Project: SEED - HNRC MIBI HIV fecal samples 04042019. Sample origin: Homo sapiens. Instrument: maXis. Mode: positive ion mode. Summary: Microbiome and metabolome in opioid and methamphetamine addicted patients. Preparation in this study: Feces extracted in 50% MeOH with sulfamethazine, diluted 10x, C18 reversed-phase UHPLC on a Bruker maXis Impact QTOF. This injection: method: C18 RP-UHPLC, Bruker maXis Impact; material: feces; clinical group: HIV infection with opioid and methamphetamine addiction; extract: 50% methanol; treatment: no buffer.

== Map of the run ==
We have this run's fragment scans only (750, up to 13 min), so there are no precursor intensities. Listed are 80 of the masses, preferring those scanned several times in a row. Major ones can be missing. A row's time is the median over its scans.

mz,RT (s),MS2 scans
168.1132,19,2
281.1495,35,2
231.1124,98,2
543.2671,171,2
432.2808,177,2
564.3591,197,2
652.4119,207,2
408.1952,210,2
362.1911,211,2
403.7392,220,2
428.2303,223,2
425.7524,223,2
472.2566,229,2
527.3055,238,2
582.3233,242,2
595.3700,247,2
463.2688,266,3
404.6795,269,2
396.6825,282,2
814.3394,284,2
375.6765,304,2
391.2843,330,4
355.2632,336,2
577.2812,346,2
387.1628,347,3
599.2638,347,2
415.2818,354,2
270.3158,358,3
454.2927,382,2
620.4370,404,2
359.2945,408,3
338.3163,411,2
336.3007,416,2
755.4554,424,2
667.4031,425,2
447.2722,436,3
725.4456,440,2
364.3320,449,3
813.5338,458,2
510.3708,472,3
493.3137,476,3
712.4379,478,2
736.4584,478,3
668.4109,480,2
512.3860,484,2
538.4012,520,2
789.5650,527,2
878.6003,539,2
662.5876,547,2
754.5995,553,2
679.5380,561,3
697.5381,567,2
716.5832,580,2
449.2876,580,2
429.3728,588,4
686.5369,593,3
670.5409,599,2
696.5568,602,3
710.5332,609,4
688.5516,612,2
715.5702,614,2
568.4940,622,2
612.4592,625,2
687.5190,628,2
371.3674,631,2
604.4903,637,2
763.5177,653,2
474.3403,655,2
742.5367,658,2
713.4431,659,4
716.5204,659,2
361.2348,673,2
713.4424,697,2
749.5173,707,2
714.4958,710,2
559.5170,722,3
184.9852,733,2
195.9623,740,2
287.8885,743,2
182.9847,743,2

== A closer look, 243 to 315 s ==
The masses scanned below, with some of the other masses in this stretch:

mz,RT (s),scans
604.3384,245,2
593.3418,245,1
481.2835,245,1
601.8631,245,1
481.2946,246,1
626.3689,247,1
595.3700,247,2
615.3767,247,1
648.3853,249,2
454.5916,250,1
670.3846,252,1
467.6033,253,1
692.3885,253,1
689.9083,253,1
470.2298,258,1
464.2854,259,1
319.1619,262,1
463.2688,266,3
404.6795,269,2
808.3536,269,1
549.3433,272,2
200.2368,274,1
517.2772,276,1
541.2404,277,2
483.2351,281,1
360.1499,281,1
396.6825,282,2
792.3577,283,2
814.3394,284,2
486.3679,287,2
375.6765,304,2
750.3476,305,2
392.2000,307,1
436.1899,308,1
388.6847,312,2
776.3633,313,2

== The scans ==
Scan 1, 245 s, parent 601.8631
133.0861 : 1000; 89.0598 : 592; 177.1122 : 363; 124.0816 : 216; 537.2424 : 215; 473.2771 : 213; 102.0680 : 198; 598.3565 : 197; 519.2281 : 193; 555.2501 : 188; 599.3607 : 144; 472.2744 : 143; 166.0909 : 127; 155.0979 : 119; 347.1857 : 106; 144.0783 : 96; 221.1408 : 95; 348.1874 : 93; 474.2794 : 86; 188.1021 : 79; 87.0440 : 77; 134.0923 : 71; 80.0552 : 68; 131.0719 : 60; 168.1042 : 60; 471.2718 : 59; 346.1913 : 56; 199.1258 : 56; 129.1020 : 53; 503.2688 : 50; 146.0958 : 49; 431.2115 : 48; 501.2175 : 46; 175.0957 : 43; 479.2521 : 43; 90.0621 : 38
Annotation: Fragments with one fitting formula: 133.0861 C6H13O3+, 129.1020 C6H13N2O+, 89.0598 C4H9O2+, 87.0440 C4H7O2+. Possible markers: 133.0861 (polyethylene glycol unit), 89.0598 (polyethylene glycol unit). No formula scored well. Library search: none.

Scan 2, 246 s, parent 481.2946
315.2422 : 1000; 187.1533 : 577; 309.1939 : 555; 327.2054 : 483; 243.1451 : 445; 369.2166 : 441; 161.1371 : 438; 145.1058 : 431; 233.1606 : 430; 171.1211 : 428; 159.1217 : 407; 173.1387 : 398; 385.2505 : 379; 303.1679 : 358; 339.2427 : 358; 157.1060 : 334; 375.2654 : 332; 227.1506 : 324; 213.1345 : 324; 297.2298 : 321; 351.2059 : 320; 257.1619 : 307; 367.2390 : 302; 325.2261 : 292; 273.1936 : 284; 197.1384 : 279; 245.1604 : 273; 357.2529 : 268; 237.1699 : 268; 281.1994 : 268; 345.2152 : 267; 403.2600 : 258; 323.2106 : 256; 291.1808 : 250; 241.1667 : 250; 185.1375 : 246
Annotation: Fragments with one fitting formula: 173.1387 C7H17N4O+. No formula scored well. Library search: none.

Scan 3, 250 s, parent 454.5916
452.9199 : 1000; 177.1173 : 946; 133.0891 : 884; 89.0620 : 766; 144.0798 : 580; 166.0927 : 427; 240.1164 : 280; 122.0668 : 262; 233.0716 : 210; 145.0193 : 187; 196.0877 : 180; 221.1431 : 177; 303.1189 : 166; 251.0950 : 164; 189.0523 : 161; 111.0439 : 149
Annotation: Fragments with one fitting formula: 144.0798 C10H10N+, 111.0439 C6H7O2+. No formula scored well. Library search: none.

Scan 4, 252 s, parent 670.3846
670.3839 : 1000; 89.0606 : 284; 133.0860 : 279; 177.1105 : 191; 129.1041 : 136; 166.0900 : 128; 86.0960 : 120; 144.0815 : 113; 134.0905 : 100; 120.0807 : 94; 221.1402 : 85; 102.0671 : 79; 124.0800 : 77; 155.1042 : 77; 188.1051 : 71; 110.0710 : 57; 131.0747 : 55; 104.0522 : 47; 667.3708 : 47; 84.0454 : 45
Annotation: Fragments with one fitting formula: 133.0860 C6H13O3+, 120.0807 C8H10N+, 110.0710 C5H8N3+, 86.0960 C5H12N+. Possible markers: 133.0860 (polyethylene glycol unit), 120.0807 (phenylalanine immonium), 110.0710 (histidine immonium). No formula scored well. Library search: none.

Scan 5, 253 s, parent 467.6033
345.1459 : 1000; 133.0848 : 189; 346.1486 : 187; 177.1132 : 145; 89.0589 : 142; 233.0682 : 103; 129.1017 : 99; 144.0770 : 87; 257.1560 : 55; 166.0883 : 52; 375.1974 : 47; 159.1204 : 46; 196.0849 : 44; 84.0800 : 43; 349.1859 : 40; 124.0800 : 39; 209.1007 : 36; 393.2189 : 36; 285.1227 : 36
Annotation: Fragments with one fitting formula: 129.1017 C6H13N2O+, 89.0589 C4H9O2+. No formula scored well. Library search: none.

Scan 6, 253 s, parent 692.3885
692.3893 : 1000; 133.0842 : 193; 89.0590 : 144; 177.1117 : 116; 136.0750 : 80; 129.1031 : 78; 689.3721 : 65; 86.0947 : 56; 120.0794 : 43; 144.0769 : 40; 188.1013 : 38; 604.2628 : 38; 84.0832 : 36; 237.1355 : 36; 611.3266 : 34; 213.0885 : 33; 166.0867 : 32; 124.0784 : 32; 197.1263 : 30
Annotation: Fragments with one fitting formula: 136.0750 C8H10NO+, 89.0590 C4H9O2+. Possible markers: 136.0750 (tyrosine immonium), 89.0590 (polyethylene glycol unit). No formula scored well. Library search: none.

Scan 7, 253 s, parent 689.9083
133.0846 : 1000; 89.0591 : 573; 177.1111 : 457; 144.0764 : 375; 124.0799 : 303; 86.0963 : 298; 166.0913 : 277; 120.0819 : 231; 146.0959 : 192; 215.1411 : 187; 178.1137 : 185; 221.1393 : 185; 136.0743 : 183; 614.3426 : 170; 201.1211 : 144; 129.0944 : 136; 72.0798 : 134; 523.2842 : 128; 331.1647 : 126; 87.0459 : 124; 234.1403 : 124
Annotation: Fragments with one fitting formula: 146.0959 C10H12N+, 144.0764 C5H10N3O2+, 89.0591 C4H9O2+, 86.0963 C5H12N+. Possible markers: 89.0591 (polyethylene glycol unit), 86.0963 (leucine or isoleucine immonium). No formula scored well. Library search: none.

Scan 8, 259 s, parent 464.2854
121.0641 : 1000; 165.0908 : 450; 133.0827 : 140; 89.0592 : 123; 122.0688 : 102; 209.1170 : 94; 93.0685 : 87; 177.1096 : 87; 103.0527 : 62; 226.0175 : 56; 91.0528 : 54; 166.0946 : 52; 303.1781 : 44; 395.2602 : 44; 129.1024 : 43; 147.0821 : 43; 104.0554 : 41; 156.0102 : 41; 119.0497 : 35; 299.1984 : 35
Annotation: Tentatively OCCOCCOCCOCCOCCOCCOCCOCCOc1ccccc1 (C22H38O9, [M+NH4]+). Likely class: Phenol ethers. A better scan would help confirm this.
Ranked candidates for C22H38O9 [M+NH4]+:
- OCCOCCOCCOCCOCCOCCOCCOCCOc1ccccc1: 0.60
- something else: 0.40
Peaks:
- m/z 209.1170 C12H17O3+
- m/z 165.0908 C10H13O2+
- m/z 121.0641 C8H9O+
- m/z 89.0592 C4H9O2+

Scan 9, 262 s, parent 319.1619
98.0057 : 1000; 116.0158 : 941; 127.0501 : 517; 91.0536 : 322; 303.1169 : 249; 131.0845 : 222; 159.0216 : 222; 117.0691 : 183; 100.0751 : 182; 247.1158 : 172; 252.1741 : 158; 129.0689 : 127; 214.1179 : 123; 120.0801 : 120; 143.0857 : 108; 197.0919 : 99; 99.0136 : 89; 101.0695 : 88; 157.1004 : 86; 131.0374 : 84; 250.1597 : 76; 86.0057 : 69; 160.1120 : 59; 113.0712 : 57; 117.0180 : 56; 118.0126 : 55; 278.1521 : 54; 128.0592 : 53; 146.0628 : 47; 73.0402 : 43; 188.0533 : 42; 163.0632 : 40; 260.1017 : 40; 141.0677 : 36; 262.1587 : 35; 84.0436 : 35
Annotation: Fragments with one fitting formula: 160.1120 C11H14N+, 127.0501 C5H7N2O2+, 120.0801 C8H10N+, 117.0691 C9H9+, 113.0712 C5H9N2O+, 100.0751 C5H10NO+, 91.0536 C7H7+. Possible markers: 91.0536 (benzyl or tropylium). No formula scored well. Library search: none.

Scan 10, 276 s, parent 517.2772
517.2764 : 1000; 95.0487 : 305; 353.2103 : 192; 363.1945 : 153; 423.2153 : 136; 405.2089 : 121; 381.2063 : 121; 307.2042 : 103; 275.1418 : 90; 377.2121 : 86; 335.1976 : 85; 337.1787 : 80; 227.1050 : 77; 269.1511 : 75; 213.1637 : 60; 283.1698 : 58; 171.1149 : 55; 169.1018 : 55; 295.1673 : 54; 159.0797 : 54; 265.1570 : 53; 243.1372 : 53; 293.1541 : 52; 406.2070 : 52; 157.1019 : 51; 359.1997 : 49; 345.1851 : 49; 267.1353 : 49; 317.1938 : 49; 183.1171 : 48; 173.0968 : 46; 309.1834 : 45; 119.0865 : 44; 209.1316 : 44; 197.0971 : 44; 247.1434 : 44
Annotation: Ion formula probably C27H42NaO8+.
Peaks:
- m/z 517.2764 C27H42NaO8+ precursor
- m/z 381.2063 C24H29O4+
- m/z 363.1945 C24H27O3+
- m/z 359.1997 C25H27O2+
- m/z 345.1851 C24H25O2+
- m/z 335.1976 C21H28NaO2+
- m/z 275.1418 C20H19O+
- m/z 269.1511 C16H22NaO2+
- m/z 267.1353 C16H20NaO2+
- m/z 265.1570 C19H21O+
- m/z 243.1372 C16H19O2+
- m/z 213.1637 C16H21+
- m/z 209.1316 C16H17+
- m/z 183.1171 C14H15+
- m/z 159.0797 C11H11O+
- m/z 95.0487 C6H7O+

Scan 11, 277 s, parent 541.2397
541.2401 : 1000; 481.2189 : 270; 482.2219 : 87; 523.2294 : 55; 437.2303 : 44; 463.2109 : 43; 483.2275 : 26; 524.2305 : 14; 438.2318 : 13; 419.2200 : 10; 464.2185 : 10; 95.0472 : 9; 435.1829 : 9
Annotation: Likely formula C28H38O9 ([M+Na]+, ion C28H38NaO9+).
Peaks:
- m/z 541.2401 C28H38NaO9+ precursor
- m/z 523.2294 C28H36NaO8+
- m/z 481.2189 C26H34NaO7+
- m/z 463.2109 C28H31O6+
- m/z 437.2303 C27H33O5+

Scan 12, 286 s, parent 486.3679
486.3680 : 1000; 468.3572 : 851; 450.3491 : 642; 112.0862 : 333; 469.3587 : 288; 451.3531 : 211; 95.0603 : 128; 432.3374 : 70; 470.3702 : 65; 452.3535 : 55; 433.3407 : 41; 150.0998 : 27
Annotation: Likely formula C29H47N3O3 ([M+H]+, ion C29H48N3O3+). Likely class: Steroids and steroid derivatives.
Ranked candidates for C29H47N3O3 [M+H]+:
- CC(CCC(=O)NCCc1cnc[nH]1)C1CCC2C3CC(O)C4CC(O)CCC4(C)C3CCC12C (in silico): 0.10
- something else: 0.90
Peaks:
- m/z 486.3680 C29H48N3O3+ precursor
- m/z 468.3572 C29H46N3O2+
- m/z 433.3407 C26H45N2O3+
- m/z 432.3374 C29H42N3+
- m/z 112.0862 C5H10N3+
- m/z 95.0603 C5H7N2+

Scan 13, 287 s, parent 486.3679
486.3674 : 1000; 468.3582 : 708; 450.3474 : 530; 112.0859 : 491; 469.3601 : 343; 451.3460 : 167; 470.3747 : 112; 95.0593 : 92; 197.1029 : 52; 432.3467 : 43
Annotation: Likely formula C29H47N3O3 ([M+H]+, ion C29H48N3O3+). Likely class: Steroids and steroid derivatives.
Ranked candidates for C29H47N3O3 [M+H]+:
- CC(CCC(=O)NCCc1cnc[nH]1)C1CCC2C3CC(O)C4CC(O)CCC4(C)C3CCC12C (in silico): 0.10
- something else: 0.90
Peaks:
- m/z 486.3674 C29H48N3O3+ precursor
- m/z 468.3582 C29H46N3O2+
- m/z 450.3474 C29H44N3O+
- m/z 432.3467 C27H46NO3+
- m/z 112.0859 C5H10N3+
- m/z 95.0593 C5H7N2+

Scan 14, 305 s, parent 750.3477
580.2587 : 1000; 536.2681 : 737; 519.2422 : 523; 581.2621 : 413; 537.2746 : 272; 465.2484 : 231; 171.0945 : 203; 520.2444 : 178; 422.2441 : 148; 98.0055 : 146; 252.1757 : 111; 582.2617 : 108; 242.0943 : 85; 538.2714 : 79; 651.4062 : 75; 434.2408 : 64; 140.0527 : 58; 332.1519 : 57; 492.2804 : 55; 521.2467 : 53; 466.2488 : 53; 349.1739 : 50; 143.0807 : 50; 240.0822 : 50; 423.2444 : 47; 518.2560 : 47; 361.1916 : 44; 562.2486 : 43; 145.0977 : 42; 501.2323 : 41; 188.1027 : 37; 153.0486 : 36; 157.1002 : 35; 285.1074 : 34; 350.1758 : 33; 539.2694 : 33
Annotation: Likely formula C38H51N7O5S2 ([M+H]+, ion C38H52N7O5S2+). Likely class: Carboxylic acids and derivatives.
Ranked candidates for C38H51N7O5S2 [M+H]+:
- CC(C)c1nc(CN(C)C(=O)NC(CCNCCO)C(=O)NC(CCC(Cc2ccccc2)NC(=O)OCc2cncs2)Cc2ccccc2)cs1: 0.47
- something else: 0.53
Peaks:
- m/z 349.1739 C18H25N2O5+
- m/z 242.0943 C10H16N3O2S+
- m/z 240.0822 C7H18N3O2S2+
- m/z 171.0945 C8H15N2S+
- m/z 145.0977 C6H13N2O2+
- m/z 143.0807 C6H11N2O2+
- m/z 140.0527 C7H10NS+
- m/z 98.0055 C4H4NS+

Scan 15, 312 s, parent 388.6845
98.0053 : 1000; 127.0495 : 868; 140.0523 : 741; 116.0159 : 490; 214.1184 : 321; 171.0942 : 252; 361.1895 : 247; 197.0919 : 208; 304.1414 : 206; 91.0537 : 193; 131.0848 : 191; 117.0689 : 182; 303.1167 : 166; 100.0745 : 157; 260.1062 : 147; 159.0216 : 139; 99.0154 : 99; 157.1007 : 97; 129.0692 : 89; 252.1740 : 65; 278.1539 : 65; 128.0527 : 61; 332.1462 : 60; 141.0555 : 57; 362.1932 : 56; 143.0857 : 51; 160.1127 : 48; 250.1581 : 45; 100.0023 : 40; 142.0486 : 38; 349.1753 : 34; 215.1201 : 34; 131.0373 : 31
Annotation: Fragments with one fitting formula: 157.1007 C12H13+, 143.0857 C11H11+, 131.0848 C10H11+, 129.0692 C10H9+, 127.0495 C5H7N2O2+, 91.0537 C7H7+. Possible markers: 91.0537 (benzyl or tropylium). No formula scored well. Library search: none.

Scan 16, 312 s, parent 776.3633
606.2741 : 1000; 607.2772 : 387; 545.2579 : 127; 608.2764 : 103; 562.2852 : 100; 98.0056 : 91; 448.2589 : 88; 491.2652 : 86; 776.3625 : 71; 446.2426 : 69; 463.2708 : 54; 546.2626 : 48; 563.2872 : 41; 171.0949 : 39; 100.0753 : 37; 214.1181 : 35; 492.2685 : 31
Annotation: Best structure, with high confidence: Cobicistat, CC(C)c1nc(CN(C)C(=O)NC(CCN2CCOCC2)C(=O)NC(CCC(Cc2ccccc2)NC(=O)OCc2cncs2)Cc2ccccc2)cs1 (C40H53N7O5S2, [M+H]+). Likely class: Carboxylic acids and derivatives.
Ranked candidates for C40H53N7O5S2 [M+H]+:
- Cobicistat, CC(C)c1nc(CN(C)C(=O)NC(CCN2CCOCC2)C(=O)NC(CCC(Cc2ccccc2)NC(=O)OCc2cncs2)Cc2ccccc2)cs1: 0.93
- something else: 0.07
Peaks:
- m/z 776.3625 C40H54N7O5S2+ precursor
- m/z 98.0056 C4H4NS+ (*Cc1cncs1)

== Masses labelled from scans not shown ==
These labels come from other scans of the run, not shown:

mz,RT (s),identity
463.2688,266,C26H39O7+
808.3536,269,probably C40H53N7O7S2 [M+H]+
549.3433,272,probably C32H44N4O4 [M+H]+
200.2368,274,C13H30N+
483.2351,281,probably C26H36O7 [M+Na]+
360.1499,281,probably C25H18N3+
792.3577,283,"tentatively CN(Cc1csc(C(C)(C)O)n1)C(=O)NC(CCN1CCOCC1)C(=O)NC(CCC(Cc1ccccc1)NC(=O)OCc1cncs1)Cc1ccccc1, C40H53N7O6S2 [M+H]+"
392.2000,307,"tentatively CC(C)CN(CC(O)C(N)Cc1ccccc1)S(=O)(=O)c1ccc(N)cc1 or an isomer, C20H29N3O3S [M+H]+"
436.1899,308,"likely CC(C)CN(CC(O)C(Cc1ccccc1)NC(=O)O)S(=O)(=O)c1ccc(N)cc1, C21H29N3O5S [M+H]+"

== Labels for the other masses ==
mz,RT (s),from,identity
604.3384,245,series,"probably an ethoxylated polymer, one of a series with steps of C2H4O"
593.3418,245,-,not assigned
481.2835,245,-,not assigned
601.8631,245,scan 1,not assigned
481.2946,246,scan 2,not assigned
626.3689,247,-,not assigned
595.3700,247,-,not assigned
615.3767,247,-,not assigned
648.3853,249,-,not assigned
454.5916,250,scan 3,not assigned
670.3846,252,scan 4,not assigned
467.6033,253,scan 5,not assigned
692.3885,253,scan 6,not assigned
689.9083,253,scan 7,not assigned
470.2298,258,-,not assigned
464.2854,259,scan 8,"tentatively OCCOCCOCCOCCOCCOCCOCCOCCOc1ccccc1, C22H38O9 [M+NH4]+, usually a lab contaminant"
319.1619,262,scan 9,not assigned
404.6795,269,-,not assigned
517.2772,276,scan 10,tentatively C27H42NaO8+
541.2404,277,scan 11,probably C28H38O9 [M+Na]+
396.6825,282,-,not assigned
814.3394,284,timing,probably [M+Na]+ of the molecule that gives 792.3577 (C40H53N7O6S2)
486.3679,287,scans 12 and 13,probably C29H47N3O3 [M+H]+
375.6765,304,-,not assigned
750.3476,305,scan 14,probably C38H51N7O5S2 [M+H]+
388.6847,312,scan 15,not assigned
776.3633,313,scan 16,"Cobicistat, C40H53N7O5S2 [M+H]+"

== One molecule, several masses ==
- At 283 s, 2 masses probably come from one molecule, tentatively CN(Cc1csc(C(C)(C)O)n1)C(=O)NC(CCN1CCOCC1)C(=O)NC(CCC(Cc1ccccc1)NC(=O)OCc1cncs1)Cc1ccccc1 (C40H53N7O6S2): 792.3577 [M+H]+ and 814.3394 [M+Na]+.